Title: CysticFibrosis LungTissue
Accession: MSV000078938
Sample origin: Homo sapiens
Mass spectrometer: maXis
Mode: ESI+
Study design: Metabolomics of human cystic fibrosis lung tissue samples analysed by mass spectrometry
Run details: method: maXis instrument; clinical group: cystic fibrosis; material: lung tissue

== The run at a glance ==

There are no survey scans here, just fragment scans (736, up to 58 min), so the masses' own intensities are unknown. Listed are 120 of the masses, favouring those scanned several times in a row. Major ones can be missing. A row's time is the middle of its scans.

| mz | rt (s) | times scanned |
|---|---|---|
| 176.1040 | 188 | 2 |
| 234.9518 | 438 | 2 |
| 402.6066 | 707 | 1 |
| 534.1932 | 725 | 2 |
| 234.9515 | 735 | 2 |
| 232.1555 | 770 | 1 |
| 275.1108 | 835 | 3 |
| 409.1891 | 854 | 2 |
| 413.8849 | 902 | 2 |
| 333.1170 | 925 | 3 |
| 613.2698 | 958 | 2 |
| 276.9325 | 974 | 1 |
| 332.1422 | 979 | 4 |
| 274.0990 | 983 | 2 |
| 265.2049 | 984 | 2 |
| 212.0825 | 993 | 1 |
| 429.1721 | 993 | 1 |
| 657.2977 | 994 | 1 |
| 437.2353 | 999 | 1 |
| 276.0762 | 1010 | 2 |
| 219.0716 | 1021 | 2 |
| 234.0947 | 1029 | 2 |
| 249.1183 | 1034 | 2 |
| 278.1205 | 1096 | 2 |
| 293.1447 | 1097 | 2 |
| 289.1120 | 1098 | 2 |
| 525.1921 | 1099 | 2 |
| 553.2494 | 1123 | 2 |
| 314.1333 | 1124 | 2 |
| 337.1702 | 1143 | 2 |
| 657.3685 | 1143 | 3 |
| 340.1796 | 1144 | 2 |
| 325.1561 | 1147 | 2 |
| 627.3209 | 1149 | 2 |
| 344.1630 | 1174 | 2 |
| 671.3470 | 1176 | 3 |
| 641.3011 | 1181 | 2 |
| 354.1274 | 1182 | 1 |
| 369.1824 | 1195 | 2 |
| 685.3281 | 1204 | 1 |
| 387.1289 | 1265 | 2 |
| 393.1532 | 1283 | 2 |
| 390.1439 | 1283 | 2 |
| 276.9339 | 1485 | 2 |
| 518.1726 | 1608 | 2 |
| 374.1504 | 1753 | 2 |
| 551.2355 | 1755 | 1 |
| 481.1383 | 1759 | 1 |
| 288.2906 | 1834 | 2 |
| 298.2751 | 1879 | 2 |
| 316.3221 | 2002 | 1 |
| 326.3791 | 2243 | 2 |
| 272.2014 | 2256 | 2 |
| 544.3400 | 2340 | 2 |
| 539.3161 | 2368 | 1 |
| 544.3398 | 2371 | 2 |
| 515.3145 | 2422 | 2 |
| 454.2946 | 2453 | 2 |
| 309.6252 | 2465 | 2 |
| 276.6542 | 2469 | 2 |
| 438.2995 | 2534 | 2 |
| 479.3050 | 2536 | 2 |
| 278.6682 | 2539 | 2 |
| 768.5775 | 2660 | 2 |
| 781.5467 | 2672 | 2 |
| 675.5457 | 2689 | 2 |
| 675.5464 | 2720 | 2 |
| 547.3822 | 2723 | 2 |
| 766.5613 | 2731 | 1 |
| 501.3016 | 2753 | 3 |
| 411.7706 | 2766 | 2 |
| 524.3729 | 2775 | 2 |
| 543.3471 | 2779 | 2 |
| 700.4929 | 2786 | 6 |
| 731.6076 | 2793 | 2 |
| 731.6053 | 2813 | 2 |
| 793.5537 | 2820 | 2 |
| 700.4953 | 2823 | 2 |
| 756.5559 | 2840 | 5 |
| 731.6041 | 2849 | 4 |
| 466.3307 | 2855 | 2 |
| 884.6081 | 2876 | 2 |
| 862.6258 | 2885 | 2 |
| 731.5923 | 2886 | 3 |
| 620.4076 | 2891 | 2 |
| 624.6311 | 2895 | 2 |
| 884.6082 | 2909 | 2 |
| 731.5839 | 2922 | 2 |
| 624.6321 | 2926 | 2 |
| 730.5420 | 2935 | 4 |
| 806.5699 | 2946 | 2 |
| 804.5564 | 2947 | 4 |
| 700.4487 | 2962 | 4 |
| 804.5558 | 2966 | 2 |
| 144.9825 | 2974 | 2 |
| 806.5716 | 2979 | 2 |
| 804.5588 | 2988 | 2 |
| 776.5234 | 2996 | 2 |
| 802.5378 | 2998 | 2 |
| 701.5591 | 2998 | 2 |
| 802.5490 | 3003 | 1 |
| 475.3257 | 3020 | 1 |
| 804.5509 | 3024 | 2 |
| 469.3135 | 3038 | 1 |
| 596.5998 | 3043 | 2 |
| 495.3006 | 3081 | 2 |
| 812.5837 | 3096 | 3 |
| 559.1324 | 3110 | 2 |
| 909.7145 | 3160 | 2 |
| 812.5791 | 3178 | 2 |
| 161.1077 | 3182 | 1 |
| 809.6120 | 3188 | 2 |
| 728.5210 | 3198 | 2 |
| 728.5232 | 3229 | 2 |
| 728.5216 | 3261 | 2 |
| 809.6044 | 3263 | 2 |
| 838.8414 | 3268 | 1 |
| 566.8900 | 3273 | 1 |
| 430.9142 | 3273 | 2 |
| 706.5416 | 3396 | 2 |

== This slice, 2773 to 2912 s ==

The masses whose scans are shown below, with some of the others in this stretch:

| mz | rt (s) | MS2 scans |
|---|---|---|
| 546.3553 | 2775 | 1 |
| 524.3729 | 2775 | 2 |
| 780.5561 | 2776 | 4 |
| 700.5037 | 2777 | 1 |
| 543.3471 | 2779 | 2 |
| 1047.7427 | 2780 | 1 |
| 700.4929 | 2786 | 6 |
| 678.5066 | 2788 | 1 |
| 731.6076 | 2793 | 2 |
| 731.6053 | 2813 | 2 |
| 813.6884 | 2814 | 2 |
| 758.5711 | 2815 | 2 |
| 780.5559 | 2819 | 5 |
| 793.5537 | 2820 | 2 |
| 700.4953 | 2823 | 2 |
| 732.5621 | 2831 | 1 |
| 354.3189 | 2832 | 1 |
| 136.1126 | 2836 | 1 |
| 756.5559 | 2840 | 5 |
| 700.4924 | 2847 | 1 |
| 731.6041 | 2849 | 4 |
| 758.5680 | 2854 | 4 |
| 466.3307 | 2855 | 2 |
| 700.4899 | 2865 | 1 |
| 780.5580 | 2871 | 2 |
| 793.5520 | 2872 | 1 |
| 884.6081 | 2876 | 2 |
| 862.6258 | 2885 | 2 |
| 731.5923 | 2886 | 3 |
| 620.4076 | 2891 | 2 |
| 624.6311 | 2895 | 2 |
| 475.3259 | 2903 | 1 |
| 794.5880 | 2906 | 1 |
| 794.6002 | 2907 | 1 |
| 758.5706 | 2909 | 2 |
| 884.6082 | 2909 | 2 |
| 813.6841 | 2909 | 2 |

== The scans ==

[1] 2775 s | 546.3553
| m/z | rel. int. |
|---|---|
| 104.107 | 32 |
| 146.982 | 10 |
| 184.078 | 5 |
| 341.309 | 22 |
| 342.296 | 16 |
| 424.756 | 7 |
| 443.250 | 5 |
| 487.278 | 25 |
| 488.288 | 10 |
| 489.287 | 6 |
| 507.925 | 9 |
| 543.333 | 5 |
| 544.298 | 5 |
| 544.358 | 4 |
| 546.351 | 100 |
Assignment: Tentatively the lipid LPC 18:0 (C26H54NO7P, [M+Na]+).
Annotated peaks: m/z 104.107 C5H14NO+; m/z 146.982 C2H5NaO4P+; m/z 184.078 C12H10NO+; m/z 443.250 C21H41NaO6P+; m/z 487.278 C23H45NaO7P+ (C3H9N lost); m/z 546.351 C26H54NNaO7P+ precursor

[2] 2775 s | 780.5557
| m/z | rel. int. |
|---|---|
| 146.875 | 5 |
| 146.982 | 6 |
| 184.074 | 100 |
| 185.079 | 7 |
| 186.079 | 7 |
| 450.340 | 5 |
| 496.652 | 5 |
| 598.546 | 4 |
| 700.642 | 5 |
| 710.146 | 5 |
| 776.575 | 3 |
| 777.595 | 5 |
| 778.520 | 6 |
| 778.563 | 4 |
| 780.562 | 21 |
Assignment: C44H79NO8P+; most likely C44H78NO8P as [M+H]+. No structure assigned.

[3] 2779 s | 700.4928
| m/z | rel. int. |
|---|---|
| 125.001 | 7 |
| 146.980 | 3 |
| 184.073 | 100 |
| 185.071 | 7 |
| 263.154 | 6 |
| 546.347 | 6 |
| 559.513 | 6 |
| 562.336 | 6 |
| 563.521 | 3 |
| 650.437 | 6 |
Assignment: C38H71NO8P+; most likely C38H70NO8P as [M+H]+. No structure assigned. This scan alone may not settle the call.
Annotated peaks: m/z 125.001 C2H6O4P+; m/z 184.073 C5H15NO4P+; m/z 559.513 C37H67O3+

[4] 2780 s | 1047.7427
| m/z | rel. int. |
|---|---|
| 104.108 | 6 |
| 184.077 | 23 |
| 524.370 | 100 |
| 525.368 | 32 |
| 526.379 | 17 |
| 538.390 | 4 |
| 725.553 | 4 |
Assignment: Composition C52H109N2O14P2+; not identified further. Much of the strong signal is not assigned to this ion.

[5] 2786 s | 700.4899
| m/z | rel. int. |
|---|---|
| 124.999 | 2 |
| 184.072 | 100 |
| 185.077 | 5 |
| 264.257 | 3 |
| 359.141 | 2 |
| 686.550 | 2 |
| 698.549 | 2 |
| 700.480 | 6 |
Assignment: C38H71NO8P+; most likely C38H70NO8P as [M+H]+. No structure assigned. This scan alone may not settle the call.
Annotated peaks: m/z 184.072 C5H15NO4P+

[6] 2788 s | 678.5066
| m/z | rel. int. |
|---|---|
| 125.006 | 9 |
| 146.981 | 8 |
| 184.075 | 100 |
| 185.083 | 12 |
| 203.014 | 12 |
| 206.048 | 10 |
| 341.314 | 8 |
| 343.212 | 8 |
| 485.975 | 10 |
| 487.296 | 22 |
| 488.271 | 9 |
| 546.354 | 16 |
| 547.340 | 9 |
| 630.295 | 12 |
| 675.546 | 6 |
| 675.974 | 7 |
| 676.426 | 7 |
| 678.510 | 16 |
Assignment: C36H73NO8P+; most likely C36H72NO8P as [M+H]+. No structure assigned. Class: Glycerophospholipids.

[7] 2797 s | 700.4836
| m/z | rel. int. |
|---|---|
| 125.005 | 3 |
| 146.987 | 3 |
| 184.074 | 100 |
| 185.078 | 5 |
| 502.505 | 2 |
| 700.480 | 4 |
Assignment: Comes out with scan 6, and the two masses fit one molecule, C36H72NO8P, as [M+H]+ there and [M+Na]+ here. Without that clue: C38H71NO8P+; most likely C38H70NO8P as [M+H]+. No structure assigned. This scan alone may not settle the call.
Annotated peaks: m/z 184.074 C5H15NO4P+

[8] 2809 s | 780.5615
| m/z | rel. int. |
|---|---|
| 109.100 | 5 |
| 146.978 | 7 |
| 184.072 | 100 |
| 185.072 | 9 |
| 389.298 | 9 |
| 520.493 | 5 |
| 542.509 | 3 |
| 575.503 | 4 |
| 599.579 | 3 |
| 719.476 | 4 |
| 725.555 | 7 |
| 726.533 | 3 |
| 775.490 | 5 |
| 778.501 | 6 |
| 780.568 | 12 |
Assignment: C44H79NO8P+; most likely C44H78NO8P as [M+H]+. No structure assigned. Class: Glycerophospholipids. This scan alone may not settle the call.
Annotated peaks: m/z 109.100 C8H13+; m/z 184.072 C5H15NO4P+; m/z 520.493 C37H62N+; m/z 725.555 C42H78O7P+ (C2HNO lost)

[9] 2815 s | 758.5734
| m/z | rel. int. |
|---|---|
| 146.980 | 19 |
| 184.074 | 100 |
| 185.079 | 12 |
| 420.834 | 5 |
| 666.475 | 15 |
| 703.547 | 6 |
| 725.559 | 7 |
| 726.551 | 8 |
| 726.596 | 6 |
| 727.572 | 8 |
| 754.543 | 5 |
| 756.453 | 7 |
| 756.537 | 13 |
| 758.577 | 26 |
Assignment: C42H81NO8P+; most likely C42H81NO8P as [M]+. No structure assigned.
Annotated peaks: m/z 726.551 C41H77NO7P+ (CH4O lost); m/z 758.577 C42H81NO8P+ precursor

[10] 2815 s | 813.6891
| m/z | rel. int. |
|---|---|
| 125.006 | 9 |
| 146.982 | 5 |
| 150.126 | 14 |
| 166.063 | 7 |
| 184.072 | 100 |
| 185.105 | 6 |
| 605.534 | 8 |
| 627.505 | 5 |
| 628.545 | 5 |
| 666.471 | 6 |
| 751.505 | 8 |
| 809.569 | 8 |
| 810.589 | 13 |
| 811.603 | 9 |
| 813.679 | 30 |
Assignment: Likely the lipid SM 42:2;O2 (C47H93N2O6P, [M+H]+).
Annotated peaks: m/z 150.126 C10H16N+; m/z 184.072 C5H15NO4P+; m/z 627.505 C37H72O5P+; m/z 813.679 C47H94N2O6P+ precursor

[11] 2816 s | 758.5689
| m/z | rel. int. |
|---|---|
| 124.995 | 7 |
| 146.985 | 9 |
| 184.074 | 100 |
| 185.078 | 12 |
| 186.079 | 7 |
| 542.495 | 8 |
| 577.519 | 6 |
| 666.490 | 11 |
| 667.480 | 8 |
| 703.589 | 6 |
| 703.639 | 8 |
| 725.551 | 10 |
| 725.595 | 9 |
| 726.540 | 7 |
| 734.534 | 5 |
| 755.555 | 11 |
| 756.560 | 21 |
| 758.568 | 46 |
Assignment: C42H81NO8P+; most likely C42H80NO8P as [M+H]+. No structure assigned.
Annotated peaks: m/z 146.985 C4H4O4P+; m/z 542.495 C36H64NO2+; m/z 577.519 C37H69O4+; m/z 726.540 C41H77NO7P+ (CH4O lost); m/z 758.568 C42H81NO8P+ precursor

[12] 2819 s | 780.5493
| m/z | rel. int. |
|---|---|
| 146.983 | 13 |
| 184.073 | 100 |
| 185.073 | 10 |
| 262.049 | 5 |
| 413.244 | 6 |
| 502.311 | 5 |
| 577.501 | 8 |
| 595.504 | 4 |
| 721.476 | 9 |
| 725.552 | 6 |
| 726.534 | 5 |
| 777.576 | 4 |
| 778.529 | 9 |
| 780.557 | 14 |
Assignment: Ion formula probably C42H80NNaO8P+. Another ion of the same compound would help confirm this.
Annotated peaks: m/z 721.476 C39H71NaO8P+ (C3H9N lost); m/z 780.557 C42H80NNaO8P+ precursor

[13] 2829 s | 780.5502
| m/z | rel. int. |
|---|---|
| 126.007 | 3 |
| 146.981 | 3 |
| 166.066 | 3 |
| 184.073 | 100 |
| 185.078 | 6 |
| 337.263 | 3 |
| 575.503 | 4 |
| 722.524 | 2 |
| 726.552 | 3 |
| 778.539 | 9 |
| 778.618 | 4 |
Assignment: C44H79NO8P+; most likely C44H78NO8P as [M+H]+. No structure assigned. This scan alone may not settle the call.
Annotated peaks: m/z 184.073 C5H15NO4P+; m/z 575.503 C37H67O4+

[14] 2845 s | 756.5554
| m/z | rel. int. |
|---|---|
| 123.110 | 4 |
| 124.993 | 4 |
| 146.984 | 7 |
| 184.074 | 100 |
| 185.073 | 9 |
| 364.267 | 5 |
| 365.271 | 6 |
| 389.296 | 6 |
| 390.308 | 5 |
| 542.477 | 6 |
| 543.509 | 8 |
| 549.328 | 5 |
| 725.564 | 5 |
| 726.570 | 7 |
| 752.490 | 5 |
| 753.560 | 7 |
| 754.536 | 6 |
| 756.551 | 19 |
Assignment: C42H79NO8P+; most likely C42H79NO8P as [M]+. No structure assigned.
Annotated peaks: m/z 146.984 C4H4O4P+; m/z 365.271 C22H37O4+; m/z 756.551 C42H79NO8P+ precursor

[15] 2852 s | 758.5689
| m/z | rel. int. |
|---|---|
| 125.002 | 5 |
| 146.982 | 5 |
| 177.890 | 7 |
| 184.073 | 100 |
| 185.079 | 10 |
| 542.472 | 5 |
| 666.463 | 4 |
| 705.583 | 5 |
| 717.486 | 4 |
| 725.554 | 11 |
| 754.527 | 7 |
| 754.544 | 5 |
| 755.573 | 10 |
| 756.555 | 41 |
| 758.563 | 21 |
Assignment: C42H81NO8P+; most likely C42H80NO8P as [M+H]+. No structure assigned. Class: Glycerophospholipids.
Annotated peaks: m/z 125.002 C2H6O4P+; m/z 146.982 C4H4O4P+; m/z 184.073 C5H15NO4P+; m/z 758.563 C42H81NO8P+ precursor

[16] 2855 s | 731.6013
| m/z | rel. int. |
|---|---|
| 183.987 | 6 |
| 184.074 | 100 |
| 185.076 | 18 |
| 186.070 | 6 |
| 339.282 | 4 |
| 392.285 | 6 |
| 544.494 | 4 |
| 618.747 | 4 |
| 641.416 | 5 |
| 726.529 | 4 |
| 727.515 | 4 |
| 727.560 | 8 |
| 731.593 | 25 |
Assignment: Ion formula probably C41H84N2O6P+.

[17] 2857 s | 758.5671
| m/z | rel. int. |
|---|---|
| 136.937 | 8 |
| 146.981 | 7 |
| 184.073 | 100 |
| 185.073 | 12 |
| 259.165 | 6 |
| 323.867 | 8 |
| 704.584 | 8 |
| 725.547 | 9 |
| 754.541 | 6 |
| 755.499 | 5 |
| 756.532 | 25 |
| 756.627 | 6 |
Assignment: C42H81NO8P+; most likely C42H80NO8P as [M+H]+. No structure assigned. This scan alone may not settle the call.
Annotated peaks: m/z 184.073 C5H15NO4P+

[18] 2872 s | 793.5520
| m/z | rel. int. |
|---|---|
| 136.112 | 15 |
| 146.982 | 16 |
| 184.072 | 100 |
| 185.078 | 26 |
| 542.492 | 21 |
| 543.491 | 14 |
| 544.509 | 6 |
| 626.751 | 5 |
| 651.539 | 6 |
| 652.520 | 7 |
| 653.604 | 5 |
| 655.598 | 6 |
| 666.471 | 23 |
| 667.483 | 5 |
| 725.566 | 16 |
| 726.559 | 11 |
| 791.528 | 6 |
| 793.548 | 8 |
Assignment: Tentatively the lipid PC 36:7 (C44H74NO8P, [M+NH4]+).
Annotated peaks: m/z 136.112 C9H14N+; m/z 184.072 C5H15NO4P+; m/z 544.509 C36H66NO2+; m/z 653.604 C43H77N2O2+; m/z 793.548 C44H78N2O8P+ precursor

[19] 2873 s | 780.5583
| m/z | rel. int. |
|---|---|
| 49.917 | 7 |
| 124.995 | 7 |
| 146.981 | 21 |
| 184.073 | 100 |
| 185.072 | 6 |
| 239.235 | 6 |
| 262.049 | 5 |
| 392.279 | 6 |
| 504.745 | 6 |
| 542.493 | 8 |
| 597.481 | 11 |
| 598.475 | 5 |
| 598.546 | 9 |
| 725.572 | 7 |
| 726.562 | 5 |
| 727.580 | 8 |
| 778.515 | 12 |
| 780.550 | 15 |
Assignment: C44H79NO8P+; most likely C44H78NO8P as [M+H]+. No structure assigned.
Annotated peaks: m/z 184.073 C5H15NO4P+; m/z 239.235 C16H31O+; m/z 392.279 C23H38NO4+; m/z 542.493 C36H64NO2+; m/z 780.550 C44H79NO8P+ precursor

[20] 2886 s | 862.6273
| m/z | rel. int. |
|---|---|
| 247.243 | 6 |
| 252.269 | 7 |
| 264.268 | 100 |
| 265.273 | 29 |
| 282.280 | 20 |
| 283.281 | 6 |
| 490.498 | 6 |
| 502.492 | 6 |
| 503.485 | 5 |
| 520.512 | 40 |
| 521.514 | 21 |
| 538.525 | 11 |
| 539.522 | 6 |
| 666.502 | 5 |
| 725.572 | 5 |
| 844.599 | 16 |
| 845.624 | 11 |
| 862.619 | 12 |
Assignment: Tentatively the lipid Hex2Cer 34:1;O2 (C46H87NO13, [M+H]+).
Annotated peaks: m/z 247.243 C18H31+; m/z 252.269 C17H34N+; m/z 264.268 C18H34N+; m/z 282.280 C18H36NO+; m/z 490.498 C33H64NO+; m/z 503.485 C34H63O2+; m/z 520.512 C34H66NO2+; m/z 538.525 C34H68NO3+; m/z 725.572 C39H81O11+; m/z 862.619 C46H88NO13+ precursor

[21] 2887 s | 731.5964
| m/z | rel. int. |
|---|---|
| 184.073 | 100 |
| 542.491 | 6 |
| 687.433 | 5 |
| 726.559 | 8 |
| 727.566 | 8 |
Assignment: Ion formula probably C41H84N2O6P+.
Annotated peaks: m/z 184.073 C5H15NO4P+

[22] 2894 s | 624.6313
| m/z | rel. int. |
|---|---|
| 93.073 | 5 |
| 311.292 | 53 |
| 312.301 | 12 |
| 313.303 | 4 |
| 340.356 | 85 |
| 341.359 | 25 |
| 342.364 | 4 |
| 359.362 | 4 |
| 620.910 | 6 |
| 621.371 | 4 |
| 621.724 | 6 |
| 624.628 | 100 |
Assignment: [M+H]+ of C40H81NO3; a weak lead is 2-[2-hydroxyethyl(octadecyl)amino]ethyl octadecanoate, CCCCCCCCCCCCCCCCCCN(CCO)CCOC(=O)CCCCCCCCCCCCCCCCC or something close to it.
Annotated peaks: m/z 311.292 C20H39O2+; m/z 340.356 C22H46NO+; m/z 624.628 C40H82NO3+ precursor
Possible structures for C40H81NO3 [M+H]+ (probability): 0.40 2-[2-hydroxyethyl(octadecyl)amino]ethyl octadecanoate, CCCCCCCCCCCCCCCCCCN(CCO)CCOC(=O)CCCCCCCCCCCCCCCCC; 0.60 none of these

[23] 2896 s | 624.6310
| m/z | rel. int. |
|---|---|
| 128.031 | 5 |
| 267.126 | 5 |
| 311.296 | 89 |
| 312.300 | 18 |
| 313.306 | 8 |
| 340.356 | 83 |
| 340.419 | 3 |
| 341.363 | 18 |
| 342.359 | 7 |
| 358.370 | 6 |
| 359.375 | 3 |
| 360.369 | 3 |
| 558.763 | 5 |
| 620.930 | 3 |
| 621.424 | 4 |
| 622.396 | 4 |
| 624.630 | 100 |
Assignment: [M+H]+ of C40H81NO3; a weak lead is 2-[2-hydroxyethyl(octadecyl)amino]ethyl octadecanoate, CCCCCCCCCCCCCCCCCCN(CCO)CCOC(=O)CCCCCCCCCCCCCCCCC or something close to it. Class: Fatty Acyls.
Annotated peaks: m/z 311.296 C20H39O2+; m/z 340.356 C22H46NO+; m/z 358.370 C22H48NO2+; m/z 624.630 C40H82NO3+ precursor
Possible structures for C40H81NO3 [M+H]+ (probability): 0.40 2-[2-hydroxyethyl(octadecyl)amino]ethyl octadecanoate, CCCCCCCCCCCCCCCCCCN(CCO)CCOC(=O)CCCCCCCCCCCCCCCCC; 0.60 none of these

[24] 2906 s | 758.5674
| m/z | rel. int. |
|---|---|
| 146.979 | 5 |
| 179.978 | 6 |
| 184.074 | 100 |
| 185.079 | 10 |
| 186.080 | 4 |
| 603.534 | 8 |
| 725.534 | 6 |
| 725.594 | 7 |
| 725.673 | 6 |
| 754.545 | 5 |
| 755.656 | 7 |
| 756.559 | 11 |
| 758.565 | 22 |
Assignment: Likely the lipid PC 34:2 (C42H80NO8P, [M+H]+). This scan alone may not settle the call.
Annotated peaks: m/z 603.534 C39H71O4+

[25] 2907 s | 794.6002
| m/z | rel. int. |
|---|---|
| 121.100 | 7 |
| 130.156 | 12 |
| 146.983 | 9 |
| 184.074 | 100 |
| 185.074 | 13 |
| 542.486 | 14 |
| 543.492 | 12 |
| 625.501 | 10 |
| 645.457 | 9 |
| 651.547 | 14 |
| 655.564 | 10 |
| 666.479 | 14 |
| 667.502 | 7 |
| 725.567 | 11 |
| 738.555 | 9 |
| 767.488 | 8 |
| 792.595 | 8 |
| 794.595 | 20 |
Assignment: Ion formula probably C46H85NO7P+.
Annotated peaks: m/z 121.100 C9H13+; m/z 146.983 C4H4O4P+; m/z 543.492 C33H68O3P+; m/z 651.547 C40H76O4P+; m/z 666.479 C38H69NO6P+; m/z 667.502 C39H72O6P+

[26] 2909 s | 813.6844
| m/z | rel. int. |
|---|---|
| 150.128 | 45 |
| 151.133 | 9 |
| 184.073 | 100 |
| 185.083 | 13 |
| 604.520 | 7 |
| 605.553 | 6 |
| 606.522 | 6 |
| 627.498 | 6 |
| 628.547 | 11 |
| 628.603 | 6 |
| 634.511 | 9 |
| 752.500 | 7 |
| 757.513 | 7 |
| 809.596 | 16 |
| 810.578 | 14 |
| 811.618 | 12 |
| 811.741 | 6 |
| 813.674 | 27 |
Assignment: Likely the lipid SM 42:2;O2 (C47H93N2O6P, [M+H]+).
Annotated peaks: m/z 150.128 C10H16N+; m/z 184.073 C5H15NO4P+; m/z 606.522 C34H73NO5P+; m/z 628.603 C42H78NO2+; m/z 634.511 C35H73NO6P+

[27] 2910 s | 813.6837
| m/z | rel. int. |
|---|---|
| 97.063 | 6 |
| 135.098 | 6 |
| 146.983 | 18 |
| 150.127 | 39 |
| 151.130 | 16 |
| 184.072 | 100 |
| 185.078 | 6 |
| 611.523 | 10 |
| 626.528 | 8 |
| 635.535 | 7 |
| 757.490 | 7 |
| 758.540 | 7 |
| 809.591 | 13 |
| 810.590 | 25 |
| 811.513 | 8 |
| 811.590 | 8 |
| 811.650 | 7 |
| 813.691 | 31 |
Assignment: Likely the lipid SM 42:2;O2 (C47H93N2O6P, [M+H]+).
Annotated peaks: m/z 97.063 C6H9O+; m/z 146.983 C4H4O4P+; m/z 150.127 C10H16N+; m/z 184.072 C5H15NO4P+; m/z 626.528 C37H73NO4P+; m/z 813.691 C47H94N2O6P+ precursor

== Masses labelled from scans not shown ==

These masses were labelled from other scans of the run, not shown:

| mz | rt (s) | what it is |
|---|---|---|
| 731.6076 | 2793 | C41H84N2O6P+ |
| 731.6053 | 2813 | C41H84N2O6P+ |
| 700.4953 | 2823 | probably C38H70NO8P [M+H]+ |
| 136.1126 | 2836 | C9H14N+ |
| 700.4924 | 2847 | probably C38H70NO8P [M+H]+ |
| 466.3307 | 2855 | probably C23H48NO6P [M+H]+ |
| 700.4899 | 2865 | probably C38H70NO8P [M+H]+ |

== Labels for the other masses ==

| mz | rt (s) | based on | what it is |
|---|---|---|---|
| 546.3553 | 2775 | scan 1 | tentatively LPC 18:0, C26H54NO7P [M+Na]+ |
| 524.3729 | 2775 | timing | probably [M+H]+ of the molecule that gives 546.3553 (tentatively LPC 18:0) |
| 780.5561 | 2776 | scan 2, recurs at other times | probably C44H78NO8P [M+H]+ (perhaps background, or a peak's tail) |
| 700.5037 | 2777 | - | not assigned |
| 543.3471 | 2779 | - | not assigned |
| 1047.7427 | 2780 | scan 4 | probably C52H109N2O14P2+ (the spectrum may be mixed) |
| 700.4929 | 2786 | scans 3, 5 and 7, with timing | probably C38H70NO8P [M+H]+, though it may just be [M+Na]+ of the molecule that gives 678.5066 (C36H72NO8P) |
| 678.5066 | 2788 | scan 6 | probably C36H72NO8P [M+H]+ |
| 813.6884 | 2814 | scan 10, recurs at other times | likely SM 42:2;O2, C47H93N2O6P [M+H]+ (perhaps background, or a peak's tail) |
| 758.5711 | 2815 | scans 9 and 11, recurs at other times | probably C42H81NO8P [M]+ (perhaps background, or a peak's tail) |
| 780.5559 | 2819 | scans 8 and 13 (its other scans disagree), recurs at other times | probably C44H78NO8P [M+H]+ (perhaps background, or a peak's tail) |
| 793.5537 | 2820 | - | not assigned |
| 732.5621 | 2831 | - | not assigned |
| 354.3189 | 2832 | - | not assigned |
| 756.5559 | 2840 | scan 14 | probably C42H79NO8P [M]+ |
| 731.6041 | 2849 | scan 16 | tentatively C41H84N2O6P+ |
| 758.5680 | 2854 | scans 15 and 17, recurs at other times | probably C42H80NO8P [M+H]+ (perhaps background, or a peak's tail) |
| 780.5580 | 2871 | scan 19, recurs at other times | probably C44H78NO8P [M+H]+ (perhaps background, or a peak's tail) |
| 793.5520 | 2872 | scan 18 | tentatively PC 36:7, C44H74NO8P [M+NH4]+ |
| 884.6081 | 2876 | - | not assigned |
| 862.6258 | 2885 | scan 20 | tentatively Hex2Cer 34:1;O2, C46H87NO13 [M+H]+ |
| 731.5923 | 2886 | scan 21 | tentatively C41H84N2O6P+ |
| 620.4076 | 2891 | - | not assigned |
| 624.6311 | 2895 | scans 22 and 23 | tentatively 2-[2-hydroxyethyl(octadecyl)amino]ethyl octadecanoate or an isomer, C40H81NO3 [M+H]+, usually a lab contaminant |
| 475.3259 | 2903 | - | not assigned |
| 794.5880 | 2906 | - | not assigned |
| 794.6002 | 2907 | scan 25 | tentatively C46H85NO7P+ |
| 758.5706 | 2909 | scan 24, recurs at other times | likely PC 34:2, C42H80NO8P [M+H]+ (perhaps background, or a peak's tail) |
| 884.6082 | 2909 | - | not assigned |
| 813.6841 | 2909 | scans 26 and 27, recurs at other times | likely SM 42:2;O2, C47H93N2O6P [M+H]+ (perhaps background, or a peak's tail) |

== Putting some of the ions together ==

- At 2775 s, 2 masses probably come from one molecule, tentatively LPC 18:0 (C26H54NO7P): 546.3553 [M+Na]+ and 524.3729 [M+H]+.